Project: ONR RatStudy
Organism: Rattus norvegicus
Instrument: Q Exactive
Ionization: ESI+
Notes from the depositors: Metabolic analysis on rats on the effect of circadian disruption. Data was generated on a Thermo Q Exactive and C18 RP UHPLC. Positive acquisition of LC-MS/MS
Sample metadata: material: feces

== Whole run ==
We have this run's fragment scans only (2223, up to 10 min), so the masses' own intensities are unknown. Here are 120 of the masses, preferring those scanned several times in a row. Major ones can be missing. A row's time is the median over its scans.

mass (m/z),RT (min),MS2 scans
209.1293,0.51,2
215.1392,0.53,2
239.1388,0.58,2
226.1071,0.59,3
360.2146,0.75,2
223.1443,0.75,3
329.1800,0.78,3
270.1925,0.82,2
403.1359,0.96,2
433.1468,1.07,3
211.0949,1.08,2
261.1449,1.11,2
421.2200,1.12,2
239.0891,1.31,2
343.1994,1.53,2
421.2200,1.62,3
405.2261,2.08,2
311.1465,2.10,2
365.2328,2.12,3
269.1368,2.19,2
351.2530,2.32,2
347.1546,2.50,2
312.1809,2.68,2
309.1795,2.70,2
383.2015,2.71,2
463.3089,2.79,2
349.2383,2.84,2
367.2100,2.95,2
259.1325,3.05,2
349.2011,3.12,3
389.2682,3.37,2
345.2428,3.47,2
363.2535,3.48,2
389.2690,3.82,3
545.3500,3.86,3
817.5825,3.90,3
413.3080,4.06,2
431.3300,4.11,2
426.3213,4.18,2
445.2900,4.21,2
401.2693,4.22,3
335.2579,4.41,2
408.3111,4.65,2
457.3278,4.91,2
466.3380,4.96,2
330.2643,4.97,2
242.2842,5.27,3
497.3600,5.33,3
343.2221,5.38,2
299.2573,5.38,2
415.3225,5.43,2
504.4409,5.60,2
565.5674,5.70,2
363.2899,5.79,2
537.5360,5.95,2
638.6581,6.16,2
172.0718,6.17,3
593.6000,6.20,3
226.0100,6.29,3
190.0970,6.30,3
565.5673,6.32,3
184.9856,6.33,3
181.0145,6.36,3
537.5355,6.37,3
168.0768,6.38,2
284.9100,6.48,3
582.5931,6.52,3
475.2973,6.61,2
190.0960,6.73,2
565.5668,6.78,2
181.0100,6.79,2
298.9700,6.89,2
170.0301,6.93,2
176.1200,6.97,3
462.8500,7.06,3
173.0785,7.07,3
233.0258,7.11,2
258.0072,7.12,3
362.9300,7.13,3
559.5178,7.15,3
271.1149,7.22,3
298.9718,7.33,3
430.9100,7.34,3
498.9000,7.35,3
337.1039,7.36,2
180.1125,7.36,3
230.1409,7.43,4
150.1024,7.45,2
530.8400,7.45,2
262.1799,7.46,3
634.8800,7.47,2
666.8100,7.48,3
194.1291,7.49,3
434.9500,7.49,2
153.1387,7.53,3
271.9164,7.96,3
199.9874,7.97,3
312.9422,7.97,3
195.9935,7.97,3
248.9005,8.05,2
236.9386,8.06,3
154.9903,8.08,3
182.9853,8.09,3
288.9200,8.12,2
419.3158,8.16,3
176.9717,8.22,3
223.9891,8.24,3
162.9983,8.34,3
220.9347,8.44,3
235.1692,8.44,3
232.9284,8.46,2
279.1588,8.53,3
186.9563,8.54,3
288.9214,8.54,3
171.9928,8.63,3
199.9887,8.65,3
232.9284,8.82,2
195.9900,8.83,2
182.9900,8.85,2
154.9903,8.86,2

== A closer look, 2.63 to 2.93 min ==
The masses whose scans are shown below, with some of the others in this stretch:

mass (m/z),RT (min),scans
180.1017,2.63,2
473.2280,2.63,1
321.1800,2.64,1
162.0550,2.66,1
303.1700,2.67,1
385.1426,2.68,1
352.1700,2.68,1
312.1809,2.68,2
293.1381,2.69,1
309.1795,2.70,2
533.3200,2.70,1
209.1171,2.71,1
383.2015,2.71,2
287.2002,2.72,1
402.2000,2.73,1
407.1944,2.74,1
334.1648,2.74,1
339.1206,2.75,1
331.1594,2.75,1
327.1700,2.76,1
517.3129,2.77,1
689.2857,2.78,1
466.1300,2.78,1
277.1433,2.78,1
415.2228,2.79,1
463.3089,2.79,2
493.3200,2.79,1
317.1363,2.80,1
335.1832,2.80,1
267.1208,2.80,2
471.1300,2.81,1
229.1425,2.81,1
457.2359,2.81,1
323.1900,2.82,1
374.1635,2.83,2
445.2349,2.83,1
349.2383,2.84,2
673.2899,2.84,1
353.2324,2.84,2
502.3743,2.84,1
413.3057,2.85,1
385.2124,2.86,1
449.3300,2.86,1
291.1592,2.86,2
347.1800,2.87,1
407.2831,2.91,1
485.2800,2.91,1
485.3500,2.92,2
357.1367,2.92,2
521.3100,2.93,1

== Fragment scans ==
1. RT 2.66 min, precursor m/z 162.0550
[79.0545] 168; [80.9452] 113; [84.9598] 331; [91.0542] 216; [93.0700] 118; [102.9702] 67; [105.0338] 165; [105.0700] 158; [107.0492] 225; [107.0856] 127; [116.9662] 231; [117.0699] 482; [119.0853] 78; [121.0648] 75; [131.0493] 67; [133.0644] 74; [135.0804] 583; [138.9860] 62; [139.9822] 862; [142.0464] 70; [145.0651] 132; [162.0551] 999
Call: Ion formula probably C9H8NO2+. May be an in-source fragment. Some main peaks are unassigned, so the spectrum may be mixed.

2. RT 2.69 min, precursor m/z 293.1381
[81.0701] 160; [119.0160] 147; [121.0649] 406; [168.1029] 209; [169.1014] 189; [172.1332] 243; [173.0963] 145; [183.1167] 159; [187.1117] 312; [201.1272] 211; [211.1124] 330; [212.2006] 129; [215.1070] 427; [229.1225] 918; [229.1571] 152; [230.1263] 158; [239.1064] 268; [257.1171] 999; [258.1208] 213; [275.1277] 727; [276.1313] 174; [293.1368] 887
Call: Best formula C16H20O5 as [M+H]+; not identified further.
Annotated peaks: 81.0701 C6H9+ | 121.0649 C8H9O+ | 169.1014 C13H13+ | 173.0963 C12H13O+ | 183.1167 C14H15+ | 187.1117 C13H15O+ | 201.1272 C14H17O+ (C2H4O4 lost) | 211.1124 C15H15O+ | 215.1070 C14H15O2+ (C2H6O3 lost) | 229.1225 C15H17O2+ (CH2O2 + H2O lost) | 239.1064 C16H15O2+ (3 H2O lost) | 257.1171 C16H17O3+ (2 H2O lost) | 275.1277 C16H19O4+ (H2O lost) | 293.1368 precursor

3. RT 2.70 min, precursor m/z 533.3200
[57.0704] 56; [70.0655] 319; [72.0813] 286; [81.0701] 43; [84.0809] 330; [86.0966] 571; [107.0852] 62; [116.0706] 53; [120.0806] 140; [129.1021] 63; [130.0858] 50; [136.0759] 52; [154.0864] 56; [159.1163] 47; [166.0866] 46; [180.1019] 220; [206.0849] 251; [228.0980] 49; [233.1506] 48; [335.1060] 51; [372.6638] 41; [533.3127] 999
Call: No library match. No formula scored well. Low-mass fragments fit 159.1163 C12H15+, 120.0806 C8H10N+, 116.0706 C5H10NO2+, 107.0852 C8H11+, 86.0966 C5H12N+, 84.0809 C5H10N+, 81.0701 C6H9+, 72.0813 C4H10N+, 70.0655 C4H8N+, 57.0704 C4H9+. Commonly read as 120.0806 (phenylalanine immonium), 86.0966 (leucine or isoleucine immonium), 84.0809 (lysine or pipecolate immonium), though other structures fit.

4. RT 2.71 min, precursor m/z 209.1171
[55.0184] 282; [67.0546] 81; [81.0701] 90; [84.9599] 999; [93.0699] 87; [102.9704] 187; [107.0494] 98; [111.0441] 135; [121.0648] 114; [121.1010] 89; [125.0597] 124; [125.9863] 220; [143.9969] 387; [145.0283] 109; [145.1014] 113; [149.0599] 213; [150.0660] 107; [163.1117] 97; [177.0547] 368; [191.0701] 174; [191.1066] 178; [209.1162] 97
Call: Ion formula probably C12H17O3+. Some main peaks are unassigned, so the spectrum may be mixed.

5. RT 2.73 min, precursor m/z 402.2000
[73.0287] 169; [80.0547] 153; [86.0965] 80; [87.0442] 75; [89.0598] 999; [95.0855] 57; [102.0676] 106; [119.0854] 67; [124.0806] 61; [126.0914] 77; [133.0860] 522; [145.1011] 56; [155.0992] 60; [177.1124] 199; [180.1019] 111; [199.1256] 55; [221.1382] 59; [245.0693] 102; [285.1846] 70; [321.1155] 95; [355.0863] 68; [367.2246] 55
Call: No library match. No formula scored well. Low-mass fragments fit 145.1011 C11H13+, 119.0854 C9H11+, 95.0855 C7H11+, 89.0598 C4H9O2+, 87.0442 C4H7O2+, 86.0965 C5H12N+, 73.0287 C3H5O2+. Commonly read as 89.0598 (polyethylene glycol unit), though other structures fit.

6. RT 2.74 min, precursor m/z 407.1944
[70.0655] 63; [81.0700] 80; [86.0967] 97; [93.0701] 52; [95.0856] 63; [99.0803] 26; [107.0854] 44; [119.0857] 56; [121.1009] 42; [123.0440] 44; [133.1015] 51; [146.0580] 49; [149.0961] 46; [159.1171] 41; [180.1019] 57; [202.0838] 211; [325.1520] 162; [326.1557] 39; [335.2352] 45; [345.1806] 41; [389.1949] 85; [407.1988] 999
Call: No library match. No formula scored well. Low-mass fragments fit 159.1171 C12H15+, 133.1015 C10H13+, 121.1009 C9H13+, 119.0857 C9H11+, 107.0854 C8H11+, 95.0856 C7H11+, 93.0701 C7H9+, 86.0967 C5H12N+, 81.0700 C6H9+, 70.0655 C4H8N+. Commonly read as 86.0967 (leucine or isoleucine immonium), 70.0655 (proline immonium), though other structures fit.

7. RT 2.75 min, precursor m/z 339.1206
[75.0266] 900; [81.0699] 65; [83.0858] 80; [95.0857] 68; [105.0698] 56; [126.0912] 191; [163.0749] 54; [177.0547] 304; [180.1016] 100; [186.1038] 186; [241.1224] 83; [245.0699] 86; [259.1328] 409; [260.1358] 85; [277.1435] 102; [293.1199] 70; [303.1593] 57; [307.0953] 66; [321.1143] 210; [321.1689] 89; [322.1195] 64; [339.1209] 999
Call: Ion formula probably C20H19O5+. This scan alone may not settle the call.

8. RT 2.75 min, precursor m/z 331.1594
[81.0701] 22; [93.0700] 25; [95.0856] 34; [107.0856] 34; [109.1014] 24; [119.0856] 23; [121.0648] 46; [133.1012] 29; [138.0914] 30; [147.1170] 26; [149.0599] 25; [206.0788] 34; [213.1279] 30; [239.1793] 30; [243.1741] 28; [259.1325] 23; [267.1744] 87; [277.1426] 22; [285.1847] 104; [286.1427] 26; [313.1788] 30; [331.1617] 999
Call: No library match. No formula scored well. Low-mass fragments fit 147.1170 C11H15+, 133.1012 C10H13+, 119.0856 C9H11+, 109.1014 C8H13+, 107.0856 C8H11+, 95.0856 C7H11+, 93.0700 C7H9+, 81.0701 C6H9+.

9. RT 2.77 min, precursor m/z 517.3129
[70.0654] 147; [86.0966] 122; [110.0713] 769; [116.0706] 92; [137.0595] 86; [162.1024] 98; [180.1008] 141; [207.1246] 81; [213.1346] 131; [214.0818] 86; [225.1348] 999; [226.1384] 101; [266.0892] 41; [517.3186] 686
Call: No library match. Ranked ion formulas (unconfirmed): C26H41N6O5+ 0.13. Low-mass fragments fit 162.1024 C9H12N3+, 116.0706 C5H10NO2+, 86.0966 C5H12N+, 70.0654 C4H8N+.

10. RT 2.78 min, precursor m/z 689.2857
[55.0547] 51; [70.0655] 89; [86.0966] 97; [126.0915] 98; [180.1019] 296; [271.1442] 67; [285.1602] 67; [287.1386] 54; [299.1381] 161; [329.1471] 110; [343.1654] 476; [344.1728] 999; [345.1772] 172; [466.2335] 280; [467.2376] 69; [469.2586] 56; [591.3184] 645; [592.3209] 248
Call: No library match. No formula scored well. Low-mass fragments fit 86.0966 C5H12N+, 70.0655 C4H8N+, 55.0547 C4H7+.

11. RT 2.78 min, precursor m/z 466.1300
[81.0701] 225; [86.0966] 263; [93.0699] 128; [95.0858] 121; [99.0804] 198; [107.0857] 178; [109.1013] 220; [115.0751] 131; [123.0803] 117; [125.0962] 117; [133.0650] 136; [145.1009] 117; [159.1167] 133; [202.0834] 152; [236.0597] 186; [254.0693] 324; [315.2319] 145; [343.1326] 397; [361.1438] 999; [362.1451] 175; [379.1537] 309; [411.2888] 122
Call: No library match. No formula scored well. Low-mass fragments fit 159.1167 C12H15+, 145.1009 C11H13+, 109.1013 C8H13+, 107.0857 C8H11+, 95.0858 C7H11+, 93.0699 C7H9+, 86.0966 C5H12N+, 81.0701 C6H9+. Commonly read as 86.0966 (leucine or isoleucine immonium), though other structures fit.

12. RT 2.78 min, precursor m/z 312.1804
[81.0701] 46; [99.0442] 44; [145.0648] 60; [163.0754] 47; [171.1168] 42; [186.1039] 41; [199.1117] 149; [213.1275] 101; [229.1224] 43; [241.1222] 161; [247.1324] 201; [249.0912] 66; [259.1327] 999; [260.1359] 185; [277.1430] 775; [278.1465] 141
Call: Ion formula probably C16H26NO5+.
Annotated peaks: 81.0701 C6H9+ | 99.0442 C5H7O2+ | 145.0648 C10H9O+ | 163.0754 C10H11O2+ | 171.1168 C13H15+ | 199.1117 C14H15O+ | 213.1275 C15H17O+ | 229.1224 C15H17O2+ | 241.1222 C16H17O2+ | 247.1324 C15H19O3+ | 259.1327 C16H19O3+ (2 H2O + NH3 lost) | 277.1430 C16H21O4+ (H2O + NH3 lost)

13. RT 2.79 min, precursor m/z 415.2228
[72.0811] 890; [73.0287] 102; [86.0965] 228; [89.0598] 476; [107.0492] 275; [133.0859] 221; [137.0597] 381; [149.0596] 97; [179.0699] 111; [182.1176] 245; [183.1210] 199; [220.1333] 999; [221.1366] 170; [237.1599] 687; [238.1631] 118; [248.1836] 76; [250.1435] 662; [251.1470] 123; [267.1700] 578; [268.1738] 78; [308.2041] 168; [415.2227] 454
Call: C23H31N2O5+; most likely C23H30N2O5 as [M+H]+. No structure assigned.
Possible structures for C23H30N2O5 [M+H]+ (probability): COc1cc(CCC(=O)NCCCCNC(=O)CCc2ccc(O)cc2)ccc1O (in silico) 0.21 | none of these 0.79
Annotated peaks: 72.0811 C4H10N+ | 73.0287 C3H5O2+ | 86.0965 C5H12N+ | 107.0492 C7H7O+ | 137.0597 C8H9O2+ | 149.0596 C9H9O2+ | 179.0699 C10H11O3+ | 182.1176 C10H16NO2+ | 220.1333 C13H18NO2+ | 237.1599 C13H21N2O2+ | 250.1435 C14H20NO3+ | 267.1700 C14H23N2O3+ | 415.2227 precursor

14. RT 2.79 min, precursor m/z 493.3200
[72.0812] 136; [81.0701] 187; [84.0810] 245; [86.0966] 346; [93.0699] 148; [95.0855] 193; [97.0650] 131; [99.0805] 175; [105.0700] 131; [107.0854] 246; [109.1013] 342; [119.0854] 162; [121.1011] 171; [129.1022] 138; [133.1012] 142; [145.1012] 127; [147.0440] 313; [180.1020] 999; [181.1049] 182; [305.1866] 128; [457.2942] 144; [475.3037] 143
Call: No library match. No formula scored well. Low-mass fragments fit 145.1012 C11H13+, 133.1012 C10H13+, 121.1011 C9H13+, 119.0854 C9H11+, 109.1013 C8H13+, 107.0854 C8H11+, 105.0700 C8H9+, 95.0855 C7H11+, 93.0699 C7H9+, 86.0966 C5H12N+, 84.0810 C5H10N+, 81.0701 C6H9+, 72.0812 C4H10N+. Commonly read as 86.0966 (leucine or isoleucine immonium), 84.0810 (lysine or pipecolate immonium), though other structures fit.

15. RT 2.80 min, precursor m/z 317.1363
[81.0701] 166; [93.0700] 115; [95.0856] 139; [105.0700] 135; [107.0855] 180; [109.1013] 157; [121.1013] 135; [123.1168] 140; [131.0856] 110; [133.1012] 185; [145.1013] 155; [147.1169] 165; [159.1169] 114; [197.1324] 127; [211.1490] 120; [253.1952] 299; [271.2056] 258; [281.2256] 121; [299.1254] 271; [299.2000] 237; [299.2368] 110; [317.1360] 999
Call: C16H22NaO5+; most likely C16H22O5 as [M+Na]+. No structure assigned.
Annotated peaks: 81.0701 C6H9+ | 93.0700 C7H9+ | 95.0856 C7H11+ | 105.0700 C8H9+ | 107.0855 C8H11+ | 109.1013 C8H13+ | 121.1013 C9H13+ | 123.1168 C9H15+ | 131.0856 C10H11+ | 133.1012 C10H13+ | 145.1013 C11H13+ | 147.1169 C11H15+ | 159.1169 C12H15+ | 197.1324 C15H17+ | 299.1254 C16H20NaO4+ (H2O lost) | 317.1360 precursor

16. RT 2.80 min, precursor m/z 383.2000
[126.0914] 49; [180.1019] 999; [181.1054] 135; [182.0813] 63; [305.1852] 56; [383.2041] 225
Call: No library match. Ranked ion formulas (unconfirmed): C19H31N2O4S+ 0.57. If right, neutral C19H30N2O4S, [M+H]+. If C19H31N2O4S+: peaks explained: 305.1852 C17H25N2O3+, 182.0813 C9H12NO3+, 180.1019 C10H14NO2+, 126.0914 C7H12NO+.

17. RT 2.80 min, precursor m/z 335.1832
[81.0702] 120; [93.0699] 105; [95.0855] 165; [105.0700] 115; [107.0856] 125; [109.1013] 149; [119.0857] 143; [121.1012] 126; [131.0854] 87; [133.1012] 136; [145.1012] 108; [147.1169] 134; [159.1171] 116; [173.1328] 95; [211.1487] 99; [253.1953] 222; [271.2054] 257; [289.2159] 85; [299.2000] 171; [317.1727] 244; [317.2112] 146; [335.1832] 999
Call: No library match. No formula scored well. Mass differences fit H2O to 317.1727. Low-mass fragments fit 173.1328 C13H17+, 159.1171 C12H15+, 147.1169 C11H15+, 145.1012 C11H13+, 133.1012 C10H13+, 131.0854 C10H11+, 121.1012 C9H13+, 119.0857 C9H11+, 109.1013 C8H13+, 107.0856 C8H11+, 105.0700 C8H9+, 95.0855 C7H11+, 93.0699 C7H9+, 81.0702 C6H9+.

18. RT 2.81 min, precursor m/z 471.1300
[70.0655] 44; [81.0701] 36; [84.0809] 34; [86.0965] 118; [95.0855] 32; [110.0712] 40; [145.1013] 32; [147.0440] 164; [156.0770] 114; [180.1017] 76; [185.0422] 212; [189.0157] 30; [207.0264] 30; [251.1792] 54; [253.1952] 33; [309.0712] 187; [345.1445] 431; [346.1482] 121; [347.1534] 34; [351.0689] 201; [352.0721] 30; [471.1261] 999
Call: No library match. No formula scored well. Low-mass fragments fit 145.1013 C11H13+, 95.0855 C7H11+, 86.0965 C5H12N+, 84.0809 C5H10N+, 81.0701 C6H9+, 70.0655 C4H8N+. Commonly read as 86.0965 (leucine or isoleucine immonium), though other structures fit.

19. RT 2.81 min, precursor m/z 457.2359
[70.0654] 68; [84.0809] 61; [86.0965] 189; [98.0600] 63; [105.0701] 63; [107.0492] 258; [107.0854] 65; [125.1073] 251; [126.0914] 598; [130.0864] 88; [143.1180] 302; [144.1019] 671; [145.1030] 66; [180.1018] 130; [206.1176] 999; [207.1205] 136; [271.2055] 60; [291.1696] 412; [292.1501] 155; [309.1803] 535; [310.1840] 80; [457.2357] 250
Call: Ion formula probably C25H33N2O6+.
Possible structures for C25H32N2O6 [M+H]+ (probability): O=C(O)CCCN(CCCNC(=O)CCc1ccc(O)cc1)C(=O)CCc1ccc(O)cc1 (in silico) 0.12 | none of these 0.88
Annotated peaks: 70.0654 C4H8N+ | 84.0809 C5H10N+ | 86.0965 C5H12N+ | 98.0600 C5H8NO+ | 105.0701 C8H9+ | 107.0492 C7H7O+ | 107.0854 C8H11+ | 125.1073 C7H13N2+ | 126.0914 C7H12NO+ | 130.0864 C6H12NO2+ | 143.1180 C7H15N2O+ | 144.1019 C7H14NO2+ | 180.1018 C10H14NO2+ | 206.1176 C12H16NO2+ | 271.2055 C19H27O+ | 291.1696 C16H23N2O3+ | 309.1803 C16H25N2O4+ | 457.2357 precursor

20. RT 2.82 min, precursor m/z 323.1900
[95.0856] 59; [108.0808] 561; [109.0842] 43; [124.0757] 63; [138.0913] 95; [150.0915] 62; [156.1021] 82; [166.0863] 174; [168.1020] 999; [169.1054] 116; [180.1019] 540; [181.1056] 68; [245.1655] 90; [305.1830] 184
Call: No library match. No formula scored well. Low-mass fragments fit 108.0808 C7H10N+, 95.0856 C7H11+.

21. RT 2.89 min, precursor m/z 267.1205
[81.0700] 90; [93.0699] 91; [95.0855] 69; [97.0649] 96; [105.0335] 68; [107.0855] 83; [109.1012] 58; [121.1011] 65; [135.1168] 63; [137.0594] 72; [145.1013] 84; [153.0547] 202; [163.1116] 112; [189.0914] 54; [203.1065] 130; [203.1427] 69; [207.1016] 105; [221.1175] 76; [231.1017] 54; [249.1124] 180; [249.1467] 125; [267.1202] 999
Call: Ion formula probably C12H20NaO5+.
Annotated peaks: 81.0700 C6H9+ | 93.0699 C7H9+ | 95.0855 C7H11+ | 97.0649 C6H9O+ | 105.0335 C7H5O+ | 107.0855 C8H11+ | 109.1012 C8H13+ | 121.1011 C9H13+ | 135.1168 C10H15+ | 137.0594 C8H9O2+ | 145.1013 C11H13+ | 153.0547 C8H9O3+ | 163.1116 C11H15O+ | 189.0914 C12H13O2+ | 207.1016 C12H15O3+ | 267.1202 precursor

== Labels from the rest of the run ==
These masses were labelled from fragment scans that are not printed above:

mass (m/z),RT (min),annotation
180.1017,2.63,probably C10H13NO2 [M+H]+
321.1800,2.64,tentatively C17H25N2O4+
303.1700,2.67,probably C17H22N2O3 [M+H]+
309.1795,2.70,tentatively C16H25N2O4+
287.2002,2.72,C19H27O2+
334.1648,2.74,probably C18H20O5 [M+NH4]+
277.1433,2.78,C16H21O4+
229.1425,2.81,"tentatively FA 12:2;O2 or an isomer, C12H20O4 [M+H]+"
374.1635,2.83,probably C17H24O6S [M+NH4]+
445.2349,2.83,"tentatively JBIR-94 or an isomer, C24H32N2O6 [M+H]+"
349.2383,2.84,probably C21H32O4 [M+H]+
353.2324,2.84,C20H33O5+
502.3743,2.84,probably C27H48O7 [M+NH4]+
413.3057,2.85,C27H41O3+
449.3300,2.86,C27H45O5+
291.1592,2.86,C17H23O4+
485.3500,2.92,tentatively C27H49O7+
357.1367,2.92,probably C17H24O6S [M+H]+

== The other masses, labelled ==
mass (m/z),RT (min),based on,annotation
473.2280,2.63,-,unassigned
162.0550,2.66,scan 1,tentatively C9H8NO2+ (the spectrum may be mixed)
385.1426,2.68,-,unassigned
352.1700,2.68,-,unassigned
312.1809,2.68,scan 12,tentatively C16H26NO5+
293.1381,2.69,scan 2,probably C16H20O5 [M+H]+
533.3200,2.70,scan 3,unassigned
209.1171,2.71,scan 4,tentatively C12H17O3+ (the spectrum may be mixed)
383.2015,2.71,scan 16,unassigned
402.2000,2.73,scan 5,unassigned
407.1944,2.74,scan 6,unassigned
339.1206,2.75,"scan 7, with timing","tentatively C20H19O5+, though it may just be [M+2Na-H]+ of the molecule that gives 317.1363 (C16H22O5)"
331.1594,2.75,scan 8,unassigned
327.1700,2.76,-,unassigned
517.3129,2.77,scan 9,unassigned
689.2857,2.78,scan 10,unassigned
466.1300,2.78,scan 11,unassigned
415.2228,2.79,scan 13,probably C23H30N2O5 [M+H]+
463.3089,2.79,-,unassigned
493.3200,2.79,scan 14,unassigned
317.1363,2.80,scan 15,probably C16H22O5 [M+Na]+
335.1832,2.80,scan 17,unassigned
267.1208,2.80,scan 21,tentatively C12H20NaO5+
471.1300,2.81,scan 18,unassigned
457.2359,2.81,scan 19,tentatively C25H33N2O6+
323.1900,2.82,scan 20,unassigned
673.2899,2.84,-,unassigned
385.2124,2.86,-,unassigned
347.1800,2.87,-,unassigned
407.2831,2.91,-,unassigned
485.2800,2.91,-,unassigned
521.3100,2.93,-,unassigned